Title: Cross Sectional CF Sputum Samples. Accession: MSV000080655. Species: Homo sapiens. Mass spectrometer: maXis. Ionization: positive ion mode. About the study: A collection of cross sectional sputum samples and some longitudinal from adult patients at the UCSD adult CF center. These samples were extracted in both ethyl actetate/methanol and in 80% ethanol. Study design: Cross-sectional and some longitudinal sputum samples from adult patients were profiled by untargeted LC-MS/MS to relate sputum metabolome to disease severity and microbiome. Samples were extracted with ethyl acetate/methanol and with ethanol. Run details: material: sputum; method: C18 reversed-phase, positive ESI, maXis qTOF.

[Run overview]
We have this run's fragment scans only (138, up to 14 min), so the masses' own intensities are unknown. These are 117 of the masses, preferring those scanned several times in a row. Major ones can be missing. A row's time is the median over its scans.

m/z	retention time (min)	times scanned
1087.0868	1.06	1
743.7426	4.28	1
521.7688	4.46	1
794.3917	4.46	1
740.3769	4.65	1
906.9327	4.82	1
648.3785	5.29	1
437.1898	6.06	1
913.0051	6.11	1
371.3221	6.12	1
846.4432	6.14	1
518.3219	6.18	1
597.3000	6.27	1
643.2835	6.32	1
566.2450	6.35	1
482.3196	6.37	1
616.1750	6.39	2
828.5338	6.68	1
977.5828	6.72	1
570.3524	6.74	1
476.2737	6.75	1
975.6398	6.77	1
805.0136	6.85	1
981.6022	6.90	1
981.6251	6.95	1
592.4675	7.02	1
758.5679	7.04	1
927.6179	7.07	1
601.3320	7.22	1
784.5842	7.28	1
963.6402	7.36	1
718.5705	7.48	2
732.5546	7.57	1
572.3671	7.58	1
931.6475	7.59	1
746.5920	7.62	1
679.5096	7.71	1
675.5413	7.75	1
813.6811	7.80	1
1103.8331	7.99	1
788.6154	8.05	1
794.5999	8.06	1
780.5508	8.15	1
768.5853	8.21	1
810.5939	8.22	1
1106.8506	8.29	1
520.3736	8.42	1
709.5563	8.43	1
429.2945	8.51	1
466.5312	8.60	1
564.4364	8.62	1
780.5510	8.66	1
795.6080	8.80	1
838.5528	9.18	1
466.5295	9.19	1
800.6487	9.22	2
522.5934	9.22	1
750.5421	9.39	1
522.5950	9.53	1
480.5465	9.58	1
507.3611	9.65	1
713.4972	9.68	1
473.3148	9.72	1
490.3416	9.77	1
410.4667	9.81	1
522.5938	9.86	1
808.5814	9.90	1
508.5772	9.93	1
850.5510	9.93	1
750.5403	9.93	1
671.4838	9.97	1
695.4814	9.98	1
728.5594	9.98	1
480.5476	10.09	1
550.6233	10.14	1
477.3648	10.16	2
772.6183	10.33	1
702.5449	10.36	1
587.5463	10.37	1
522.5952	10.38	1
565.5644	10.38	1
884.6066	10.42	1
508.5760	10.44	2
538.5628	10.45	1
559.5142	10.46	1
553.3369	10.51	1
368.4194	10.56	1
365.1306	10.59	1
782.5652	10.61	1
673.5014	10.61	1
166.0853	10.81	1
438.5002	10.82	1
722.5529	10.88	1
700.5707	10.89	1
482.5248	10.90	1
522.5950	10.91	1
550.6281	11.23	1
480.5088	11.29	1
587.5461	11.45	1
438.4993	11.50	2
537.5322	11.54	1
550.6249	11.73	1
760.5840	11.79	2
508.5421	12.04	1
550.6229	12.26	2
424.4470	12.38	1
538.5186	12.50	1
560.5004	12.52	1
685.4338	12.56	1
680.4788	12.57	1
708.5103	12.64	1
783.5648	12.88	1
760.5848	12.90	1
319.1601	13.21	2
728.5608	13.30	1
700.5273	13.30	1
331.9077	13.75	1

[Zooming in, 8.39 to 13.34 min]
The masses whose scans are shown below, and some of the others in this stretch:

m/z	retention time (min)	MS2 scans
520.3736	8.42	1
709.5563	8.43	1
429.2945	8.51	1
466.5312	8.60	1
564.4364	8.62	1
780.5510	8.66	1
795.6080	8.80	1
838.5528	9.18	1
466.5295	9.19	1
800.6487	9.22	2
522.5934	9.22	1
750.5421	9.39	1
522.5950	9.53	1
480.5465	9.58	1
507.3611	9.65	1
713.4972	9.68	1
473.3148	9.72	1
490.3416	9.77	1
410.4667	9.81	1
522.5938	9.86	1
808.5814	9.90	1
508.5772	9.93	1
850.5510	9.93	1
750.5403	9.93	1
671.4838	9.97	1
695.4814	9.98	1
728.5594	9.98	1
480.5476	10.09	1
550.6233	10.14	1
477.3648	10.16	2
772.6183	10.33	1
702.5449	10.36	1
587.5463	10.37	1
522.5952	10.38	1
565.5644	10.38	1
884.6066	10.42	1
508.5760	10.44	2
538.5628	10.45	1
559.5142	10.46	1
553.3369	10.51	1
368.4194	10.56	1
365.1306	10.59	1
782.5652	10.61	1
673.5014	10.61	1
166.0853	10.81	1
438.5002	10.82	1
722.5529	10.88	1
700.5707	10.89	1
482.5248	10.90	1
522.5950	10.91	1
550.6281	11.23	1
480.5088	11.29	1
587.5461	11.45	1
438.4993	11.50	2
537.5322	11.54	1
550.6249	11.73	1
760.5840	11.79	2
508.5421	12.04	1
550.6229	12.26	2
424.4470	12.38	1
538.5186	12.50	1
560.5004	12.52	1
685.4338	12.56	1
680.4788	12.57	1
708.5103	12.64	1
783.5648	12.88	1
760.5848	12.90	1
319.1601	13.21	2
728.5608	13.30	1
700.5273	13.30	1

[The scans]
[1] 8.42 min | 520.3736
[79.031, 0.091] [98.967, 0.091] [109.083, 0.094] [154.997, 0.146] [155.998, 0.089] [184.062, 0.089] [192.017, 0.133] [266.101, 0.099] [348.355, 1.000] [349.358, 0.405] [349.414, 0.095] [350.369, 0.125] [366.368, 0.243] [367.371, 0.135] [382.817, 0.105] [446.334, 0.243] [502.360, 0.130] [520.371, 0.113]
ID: Tentative composition C27H55NO6P+. A better scan would help confirm this.

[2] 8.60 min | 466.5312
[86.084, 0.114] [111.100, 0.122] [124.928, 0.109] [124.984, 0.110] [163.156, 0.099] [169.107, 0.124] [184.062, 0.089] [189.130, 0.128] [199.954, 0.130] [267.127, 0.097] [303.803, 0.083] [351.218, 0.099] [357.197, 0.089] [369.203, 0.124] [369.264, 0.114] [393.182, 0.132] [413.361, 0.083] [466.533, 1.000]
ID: Tentative composition C32H68N+. A better scan would help confirm this. Much of the strong signal is not assigned to this ion.

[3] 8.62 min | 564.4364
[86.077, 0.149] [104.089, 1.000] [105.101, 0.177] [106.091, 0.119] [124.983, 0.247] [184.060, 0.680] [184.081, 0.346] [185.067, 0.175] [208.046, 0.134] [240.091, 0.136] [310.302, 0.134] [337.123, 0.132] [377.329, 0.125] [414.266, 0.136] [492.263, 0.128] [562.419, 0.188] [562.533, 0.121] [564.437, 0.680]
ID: Ion formula C30H63NO6P+; adduct and structure open. A better scan would help confirm this. Much of the strong signal is not assigned to this ion.

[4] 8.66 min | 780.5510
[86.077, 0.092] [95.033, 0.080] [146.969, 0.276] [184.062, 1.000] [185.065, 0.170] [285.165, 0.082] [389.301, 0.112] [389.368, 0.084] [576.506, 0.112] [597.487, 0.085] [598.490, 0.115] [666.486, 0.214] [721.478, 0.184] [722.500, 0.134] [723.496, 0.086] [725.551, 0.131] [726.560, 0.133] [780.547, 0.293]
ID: Tentative composition C42H80NNaO8P+.
Fragment ions:
m/z 780.547 C42H80NNaO8P+ precursor
m/z 726.560 C42H79O7P+•
m/z 725.551 C42H78O7P+ (H2NNaO lost)
m/z 721.478 C39H71NaO8P+ (C3H9N lost)
m/z 598.490 C33H70NNaO4P+ (C9H10O4 lost)
m/z 389.301 C23H42NaO3+
m/z 95.033 C2H7O4+

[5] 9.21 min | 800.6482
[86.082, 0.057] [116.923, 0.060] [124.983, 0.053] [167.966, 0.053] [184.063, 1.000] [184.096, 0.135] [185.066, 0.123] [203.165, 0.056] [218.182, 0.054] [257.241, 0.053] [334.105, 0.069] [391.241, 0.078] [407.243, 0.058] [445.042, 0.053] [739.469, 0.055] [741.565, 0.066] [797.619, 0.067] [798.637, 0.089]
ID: Ion formula C46H91NO7P+; adduct and structure open. A better scan would help confirm this. Much of the strong signal is not assigned to this ion.

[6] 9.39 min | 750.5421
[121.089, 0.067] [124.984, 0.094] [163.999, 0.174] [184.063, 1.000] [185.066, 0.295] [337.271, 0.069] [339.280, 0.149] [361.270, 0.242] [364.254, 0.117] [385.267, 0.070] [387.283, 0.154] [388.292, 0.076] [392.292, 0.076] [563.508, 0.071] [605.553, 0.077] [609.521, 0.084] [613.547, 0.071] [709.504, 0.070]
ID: Tentative composition C43H77NO7P+. Much of the strong signal is not assigned to this ion.

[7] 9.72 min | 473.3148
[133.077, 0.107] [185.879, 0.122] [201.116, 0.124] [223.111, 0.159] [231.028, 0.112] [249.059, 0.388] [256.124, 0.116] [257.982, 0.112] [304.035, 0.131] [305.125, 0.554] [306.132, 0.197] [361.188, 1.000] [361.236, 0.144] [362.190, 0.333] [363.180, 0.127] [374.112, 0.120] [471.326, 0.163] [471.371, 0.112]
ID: Tentative composition C29H46O3P+. A better scan would help confirm this. Much of the strong signal is not assigned to this ion.

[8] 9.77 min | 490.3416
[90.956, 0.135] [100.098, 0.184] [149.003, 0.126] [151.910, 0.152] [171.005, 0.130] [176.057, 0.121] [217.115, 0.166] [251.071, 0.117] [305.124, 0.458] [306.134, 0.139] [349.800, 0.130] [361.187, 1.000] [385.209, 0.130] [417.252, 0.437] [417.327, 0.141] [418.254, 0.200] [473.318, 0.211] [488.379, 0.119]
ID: Tentative composition C31H44N3O2+. Much of the strong signal is not assigned to this ion.

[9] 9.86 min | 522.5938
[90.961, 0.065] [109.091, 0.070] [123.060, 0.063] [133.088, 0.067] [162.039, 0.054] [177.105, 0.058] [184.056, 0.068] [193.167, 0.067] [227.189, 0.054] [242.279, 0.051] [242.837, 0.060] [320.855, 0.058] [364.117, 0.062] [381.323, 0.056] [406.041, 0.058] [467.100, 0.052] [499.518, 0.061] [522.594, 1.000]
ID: Tentative composition C36H76N+. A better scan would help confirm this.

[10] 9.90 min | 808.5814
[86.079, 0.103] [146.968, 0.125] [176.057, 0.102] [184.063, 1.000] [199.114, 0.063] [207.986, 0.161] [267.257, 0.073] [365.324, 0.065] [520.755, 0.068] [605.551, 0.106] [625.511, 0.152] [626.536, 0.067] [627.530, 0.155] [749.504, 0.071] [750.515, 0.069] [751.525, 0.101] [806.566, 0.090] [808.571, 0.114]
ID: Tentatively the lipid PC 36:2 (C44H84NO8P, [M+Na]+).
Fragment ions:
m/z 751.525 C41H77NaO8P+ (C3H7N lost)
m/z 749.504 C41H75NaO8P+ (C3H9N lost)

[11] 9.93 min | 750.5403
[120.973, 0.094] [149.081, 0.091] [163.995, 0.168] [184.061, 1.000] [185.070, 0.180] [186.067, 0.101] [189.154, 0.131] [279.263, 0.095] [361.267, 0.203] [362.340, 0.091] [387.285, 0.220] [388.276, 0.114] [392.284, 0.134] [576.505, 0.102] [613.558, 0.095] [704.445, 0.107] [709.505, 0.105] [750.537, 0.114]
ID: Tentative composition C43H77NO7P+.
Fragment ions:
m/z 750.537 C43H77NO7P+ precursor
m/z 709.505 C40H72NO7P+•
m/z 613.558 C41H73O3+ (C2H4NO4P lost)
m/z 362.340 C24H44NO+
m/z 149.081 C6H13O4+

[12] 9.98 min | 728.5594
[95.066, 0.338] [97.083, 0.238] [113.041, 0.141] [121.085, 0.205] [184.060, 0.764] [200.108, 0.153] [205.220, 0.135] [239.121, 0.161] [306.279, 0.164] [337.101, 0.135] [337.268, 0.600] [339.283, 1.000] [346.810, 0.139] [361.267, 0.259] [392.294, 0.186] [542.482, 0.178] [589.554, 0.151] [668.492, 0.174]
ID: Tentative composition C41H79NO7P+. Class: Glycerophospholipids.
Fragment ions:
m/z 589.554 C39H73O3+ (C2H6NO4P lost)
m/z 306.279 C20H36NO+
m/z 121.085 C5H13O3+

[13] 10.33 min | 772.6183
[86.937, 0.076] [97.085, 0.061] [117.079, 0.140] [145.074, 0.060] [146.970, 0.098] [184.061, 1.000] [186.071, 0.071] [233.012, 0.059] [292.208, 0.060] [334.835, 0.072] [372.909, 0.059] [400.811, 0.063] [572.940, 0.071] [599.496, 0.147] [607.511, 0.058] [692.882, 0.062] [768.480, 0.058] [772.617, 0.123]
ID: Likely formula C44H86NO7P ([M+H]+, ion C44H87NO7P+). Class: Glycerophospholipids. A better scan would help confirm this.
Fragment ions:
m/z 772.617 C44H87NO7P+ precursor
m/z 607.511 C41H67O3+
m/z 292.208 C21H26N+

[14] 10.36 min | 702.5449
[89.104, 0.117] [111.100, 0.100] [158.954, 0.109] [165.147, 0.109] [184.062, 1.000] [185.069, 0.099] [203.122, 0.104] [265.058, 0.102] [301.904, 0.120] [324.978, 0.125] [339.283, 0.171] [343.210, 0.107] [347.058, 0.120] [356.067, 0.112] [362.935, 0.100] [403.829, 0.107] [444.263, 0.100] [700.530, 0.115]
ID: Tentative composition C39H77NO7P+. A better scan would help confirm this.

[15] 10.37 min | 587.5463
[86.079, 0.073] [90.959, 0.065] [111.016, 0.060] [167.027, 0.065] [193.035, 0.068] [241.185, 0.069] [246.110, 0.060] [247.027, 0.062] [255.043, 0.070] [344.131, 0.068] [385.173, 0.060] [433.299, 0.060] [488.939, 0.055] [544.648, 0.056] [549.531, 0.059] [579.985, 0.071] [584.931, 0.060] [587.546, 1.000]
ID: Tentative composition C36H72N2NaO2+. This ion alone may not settle the call.

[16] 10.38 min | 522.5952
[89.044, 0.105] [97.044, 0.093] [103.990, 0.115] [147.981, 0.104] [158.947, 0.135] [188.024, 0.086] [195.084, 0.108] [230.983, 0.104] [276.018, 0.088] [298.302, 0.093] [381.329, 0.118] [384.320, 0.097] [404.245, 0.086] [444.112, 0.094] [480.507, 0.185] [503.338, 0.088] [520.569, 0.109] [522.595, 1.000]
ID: Tentative composition C36H76N+. A better scan would help confirm this.

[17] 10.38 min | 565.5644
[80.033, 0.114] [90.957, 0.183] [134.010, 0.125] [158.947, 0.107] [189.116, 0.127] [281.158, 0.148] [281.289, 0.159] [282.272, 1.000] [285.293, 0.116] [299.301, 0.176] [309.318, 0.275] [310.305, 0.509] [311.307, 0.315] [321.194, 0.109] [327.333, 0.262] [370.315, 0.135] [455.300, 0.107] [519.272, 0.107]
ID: Tentative composition C36H73N2O2+. Much of the strong signal is not assigned to this ion.

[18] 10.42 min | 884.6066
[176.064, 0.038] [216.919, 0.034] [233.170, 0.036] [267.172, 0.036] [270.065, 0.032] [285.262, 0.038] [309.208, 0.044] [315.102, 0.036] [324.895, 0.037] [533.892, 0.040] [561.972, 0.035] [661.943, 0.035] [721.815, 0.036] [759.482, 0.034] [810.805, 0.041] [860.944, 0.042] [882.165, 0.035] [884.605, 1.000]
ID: Ion formula C46H87NNaO13+; adduct and structure open. This ion alone may not settle the call.

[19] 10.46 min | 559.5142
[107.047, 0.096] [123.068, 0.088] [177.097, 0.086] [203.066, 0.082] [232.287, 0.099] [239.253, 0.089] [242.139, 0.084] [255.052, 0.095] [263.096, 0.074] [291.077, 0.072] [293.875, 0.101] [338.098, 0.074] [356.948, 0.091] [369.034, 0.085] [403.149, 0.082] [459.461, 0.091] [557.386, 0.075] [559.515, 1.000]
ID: Tentative composition C34H68N2NaO2+. This ion alone may not settle the call.

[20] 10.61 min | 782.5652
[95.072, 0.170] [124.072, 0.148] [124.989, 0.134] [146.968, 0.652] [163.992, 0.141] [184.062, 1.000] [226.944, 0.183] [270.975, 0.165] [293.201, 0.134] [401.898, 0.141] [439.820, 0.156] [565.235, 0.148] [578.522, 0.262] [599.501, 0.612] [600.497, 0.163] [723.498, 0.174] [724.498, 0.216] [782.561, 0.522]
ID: Tentatively the lipid PC O-34:2;O (C42H82NO8P, [M+Na]+).
Fragment ions:
m/z 782.561 C42H82NNaO8P+ precursor
m/z 723.498 C39H73NaO8P+ (C3H9N lost)
m/z 600.497 C36H67NNaO4+ (C6H15O4P lost)
m/z 124.072 C5H11NNaO+

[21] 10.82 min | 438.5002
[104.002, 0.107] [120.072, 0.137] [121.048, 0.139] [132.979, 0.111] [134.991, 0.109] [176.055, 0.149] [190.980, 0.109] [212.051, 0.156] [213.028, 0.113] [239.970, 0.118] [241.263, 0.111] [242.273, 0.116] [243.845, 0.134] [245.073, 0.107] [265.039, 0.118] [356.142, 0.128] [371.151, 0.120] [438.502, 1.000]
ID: Tentative composition C30H64N+. A better scan would help confirm this. Much of the strong signal is not assigned to this ion.

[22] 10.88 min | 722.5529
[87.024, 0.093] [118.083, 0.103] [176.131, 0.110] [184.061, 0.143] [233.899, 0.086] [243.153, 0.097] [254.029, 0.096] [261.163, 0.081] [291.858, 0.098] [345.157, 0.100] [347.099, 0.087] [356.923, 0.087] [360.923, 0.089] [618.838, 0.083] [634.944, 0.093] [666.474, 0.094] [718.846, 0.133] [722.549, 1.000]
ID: Tentative composition C40H77NNaO8+. This ion alone may not settle the call.

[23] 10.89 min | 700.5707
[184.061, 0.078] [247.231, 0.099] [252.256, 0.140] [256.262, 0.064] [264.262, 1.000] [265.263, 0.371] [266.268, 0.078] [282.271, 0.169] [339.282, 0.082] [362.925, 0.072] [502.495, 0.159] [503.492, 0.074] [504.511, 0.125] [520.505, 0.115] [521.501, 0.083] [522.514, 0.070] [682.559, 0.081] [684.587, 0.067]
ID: Ion formula C40H78NO8+; adduct and structure open. Much of the strong signal is not assigned to this ion.

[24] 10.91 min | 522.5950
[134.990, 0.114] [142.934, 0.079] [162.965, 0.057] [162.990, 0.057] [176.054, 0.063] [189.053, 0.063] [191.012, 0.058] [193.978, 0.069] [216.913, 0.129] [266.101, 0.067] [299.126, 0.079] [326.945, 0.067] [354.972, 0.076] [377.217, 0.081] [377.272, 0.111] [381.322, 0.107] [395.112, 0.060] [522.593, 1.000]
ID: Tentative composition C36H76N+. A better scan would help confirm this.

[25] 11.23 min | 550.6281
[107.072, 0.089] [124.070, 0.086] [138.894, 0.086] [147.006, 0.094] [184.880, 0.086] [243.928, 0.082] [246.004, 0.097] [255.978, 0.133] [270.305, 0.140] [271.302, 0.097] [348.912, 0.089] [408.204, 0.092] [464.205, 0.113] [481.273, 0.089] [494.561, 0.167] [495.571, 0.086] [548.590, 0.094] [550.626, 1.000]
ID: Tentative composition C38H80N+.

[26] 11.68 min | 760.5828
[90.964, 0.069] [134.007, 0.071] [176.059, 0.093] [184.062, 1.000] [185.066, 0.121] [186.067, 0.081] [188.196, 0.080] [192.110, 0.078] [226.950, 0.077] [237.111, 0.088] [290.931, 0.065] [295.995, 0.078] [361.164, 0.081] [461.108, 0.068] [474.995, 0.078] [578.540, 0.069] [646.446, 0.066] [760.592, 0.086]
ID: Tentative composition C42H83NO8P+.

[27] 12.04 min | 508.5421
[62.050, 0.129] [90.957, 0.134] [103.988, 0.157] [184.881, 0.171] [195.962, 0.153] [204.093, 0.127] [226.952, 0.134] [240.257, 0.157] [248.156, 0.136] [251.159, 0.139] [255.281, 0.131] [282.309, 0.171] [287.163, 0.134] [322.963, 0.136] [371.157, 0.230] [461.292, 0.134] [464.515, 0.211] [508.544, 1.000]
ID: Tentative composition C34H70NO+. A better scan would help confirm this. Much of the strong signal is not assigned to this ion.

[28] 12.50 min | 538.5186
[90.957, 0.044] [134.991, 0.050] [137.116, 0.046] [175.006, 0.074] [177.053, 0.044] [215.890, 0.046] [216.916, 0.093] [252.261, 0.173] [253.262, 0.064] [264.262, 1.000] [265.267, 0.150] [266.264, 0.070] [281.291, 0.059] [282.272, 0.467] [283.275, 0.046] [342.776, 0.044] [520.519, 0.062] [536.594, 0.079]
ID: Tentative composition C34H68NO3+. Much of the strong signal is not assigned to this ion.

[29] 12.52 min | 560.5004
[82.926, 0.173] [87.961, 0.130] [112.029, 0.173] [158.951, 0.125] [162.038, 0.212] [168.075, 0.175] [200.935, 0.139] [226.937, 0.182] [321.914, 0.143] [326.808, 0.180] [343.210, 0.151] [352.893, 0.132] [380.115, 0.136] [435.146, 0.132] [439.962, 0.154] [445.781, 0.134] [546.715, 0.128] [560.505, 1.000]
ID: Tentative composition C34H67NNaO3+. This ion alone may not settle the call. Much of the strong signal is not assigned to this ion.

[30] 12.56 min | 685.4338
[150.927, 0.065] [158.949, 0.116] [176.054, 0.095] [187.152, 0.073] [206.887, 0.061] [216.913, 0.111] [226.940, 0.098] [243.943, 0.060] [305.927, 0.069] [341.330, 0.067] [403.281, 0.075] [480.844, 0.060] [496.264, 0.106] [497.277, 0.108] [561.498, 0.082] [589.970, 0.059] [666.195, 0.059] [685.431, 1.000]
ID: Ion formula C42H63NaO4P+; adduct and structure open. This ion alone may not settle the call.

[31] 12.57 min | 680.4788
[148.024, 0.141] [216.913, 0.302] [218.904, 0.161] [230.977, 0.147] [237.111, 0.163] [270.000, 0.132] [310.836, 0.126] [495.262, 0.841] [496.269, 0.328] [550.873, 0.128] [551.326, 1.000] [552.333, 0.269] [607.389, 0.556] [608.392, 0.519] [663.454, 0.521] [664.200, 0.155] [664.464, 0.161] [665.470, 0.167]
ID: Likely Tris(2,4-di-tert-butylphenyl)phosphate, CC(C)(C)c1ccc(OP(=O)(Oc2ccc(C(C)(C)C)cc2C(C)(C)C)Oc2ccc(C(C)(C)C)cc2C(C)(C)C)c(C(C)(C)C)c1 (C42H63O4P, [M+NH4]+).

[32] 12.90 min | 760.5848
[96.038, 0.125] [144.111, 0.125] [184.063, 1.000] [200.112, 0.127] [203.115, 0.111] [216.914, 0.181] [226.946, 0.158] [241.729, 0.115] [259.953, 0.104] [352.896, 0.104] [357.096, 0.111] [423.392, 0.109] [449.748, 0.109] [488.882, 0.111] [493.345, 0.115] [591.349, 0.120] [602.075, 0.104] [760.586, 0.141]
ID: Ion formula C42H83NO8P+; adduct and structure open. A better scan would help confirm this. Much of the strong signal is not assigned to this ion.

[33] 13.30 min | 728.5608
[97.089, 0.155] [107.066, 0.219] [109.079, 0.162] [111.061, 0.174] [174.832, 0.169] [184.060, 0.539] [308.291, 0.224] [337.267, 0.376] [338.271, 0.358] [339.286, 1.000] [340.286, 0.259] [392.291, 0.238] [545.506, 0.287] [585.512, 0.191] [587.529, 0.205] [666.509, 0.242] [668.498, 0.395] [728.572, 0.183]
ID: Ion formula C41H79NO7P+; adduct and structure open. A better scan would help confirm this.

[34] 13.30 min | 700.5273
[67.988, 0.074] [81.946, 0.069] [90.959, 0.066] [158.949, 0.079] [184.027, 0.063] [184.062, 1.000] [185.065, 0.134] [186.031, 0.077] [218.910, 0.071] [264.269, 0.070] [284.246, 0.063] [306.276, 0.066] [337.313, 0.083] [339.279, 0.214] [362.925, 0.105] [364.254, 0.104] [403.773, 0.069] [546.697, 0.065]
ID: Tentative composition C39H75NO7P+. A better scan would help confirm this.

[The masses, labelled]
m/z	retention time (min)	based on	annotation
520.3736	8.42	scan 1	tentatively C27H55NO6P+
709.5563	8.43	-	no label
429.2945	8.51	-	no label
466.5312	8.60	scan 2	tentatively C32H68N+ (the spectrum may be mixed)
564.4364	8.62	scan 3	probably C30H63NO6P+ (the spectrum may be mixed)
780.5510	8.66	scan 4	tentatively C42H80NNaO8P+
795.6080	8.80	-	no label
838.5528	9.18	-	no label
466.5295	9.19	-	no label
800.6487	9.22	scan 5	probably C46H91NO7P+ (the spectrum may be mixed)
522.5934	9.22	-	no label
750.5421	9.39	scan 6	tentatively C43H77NO7P+ (the spectrum may be mixed)
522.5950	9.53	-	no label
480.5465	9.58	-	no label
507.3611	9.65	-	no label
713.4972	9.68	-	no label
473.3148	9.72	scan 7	tentatively C29H46O3P+ (the spectrum may be mixed)
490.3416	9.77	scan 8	tentatively C31H44N3O2+ (the spectrum may be mixed)
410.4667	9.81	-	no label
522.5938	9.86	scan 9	tentatively C36H76N+
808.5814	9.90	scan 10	tentatively PC 36:2, C44H84NO8P [M+Na]+
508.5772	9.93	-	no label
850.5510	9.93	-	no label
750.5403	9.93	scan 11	tentatively C43H77NO7P+
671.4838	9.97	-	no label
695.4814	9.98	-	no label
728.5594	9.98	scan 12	tentatively C41H79NO7P+
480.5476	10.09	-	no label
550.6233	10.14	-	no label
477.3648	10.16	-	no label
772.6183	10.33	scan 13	probably C44H86NO7P [M+H]+
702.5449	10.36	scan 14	tentatively C39H77NO7P+
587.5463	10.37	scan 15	tentatively C36H72N2NaO2+
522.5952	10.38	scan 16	tentatively C36H76N+
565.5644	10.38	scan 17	tentatively C36H73N2O2+ (the spectrum may be mixed)
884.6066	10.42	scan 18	probably C46H87NNaO13+
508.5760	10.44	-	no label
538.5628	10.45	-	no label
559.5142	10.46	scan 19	tentatively C34H68N2NaO2+
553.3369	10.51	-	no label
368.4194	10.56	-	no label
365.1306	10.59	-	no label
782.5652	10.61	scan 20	tentatively PC O-34:2;O, C42H82NO8P [M+Na]+
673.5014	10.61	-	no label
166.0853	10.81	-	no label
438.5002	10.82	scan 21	tentatively C30H64N+ (the spectrum may be mixed)
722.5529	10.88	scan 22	tentatively C40H77NNaO8+
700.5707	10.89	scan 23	probably C40H78NO8+ (the spectrum may be mixed)
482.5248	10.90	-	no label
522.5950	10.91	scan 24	tentatively C36H76N+
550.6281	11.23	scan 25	tentatively C38H80N+
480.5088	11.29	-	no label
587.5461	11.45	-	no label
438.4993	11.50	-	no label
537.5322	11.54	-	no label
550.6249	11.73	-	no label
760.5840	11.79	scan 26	tentatively C42H83NO8P+
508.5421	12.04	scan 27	tentatively C34H70NO+ (the spectrum may be mixed)
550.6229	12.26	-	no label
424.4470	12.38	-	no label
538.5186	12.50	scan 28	tentatively C34H68NO3+ (the spectrum may be mixed)
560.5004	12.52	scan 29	tentatively C34H67NNaO3+ (the spectrum may be mixed)
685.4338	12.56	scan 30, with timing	probably [M+Na]+ of the molecule that gives 680.4788 (likely Tris(2,4-di-tert-butylphenyl)phosphate), usually a lab contaminant
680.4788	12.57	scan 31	likely Tris(2,4-di-tert-butylphenyl)phosphate, C42H63O4P [M+NH4]+, usually a lab contaminant
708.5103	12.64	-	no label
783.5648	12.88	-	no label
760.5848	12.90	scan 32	probably C42H83NO8P+ (the spectrum may be mixed)
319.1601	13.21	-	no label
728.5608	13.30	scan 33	probably C41H79NO7P+
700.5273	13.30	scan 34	tentatively C39H75NO7P+

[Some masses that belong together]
- At 12.57 min, 2 masses probably come from one molecule, likely Tris(2,4-di-tert-butylphenyl)phosphate (C42H63O4P), usually a lab contaminant: 680.4788 [M+NH4]+ and 685.4338 [M+Na]+.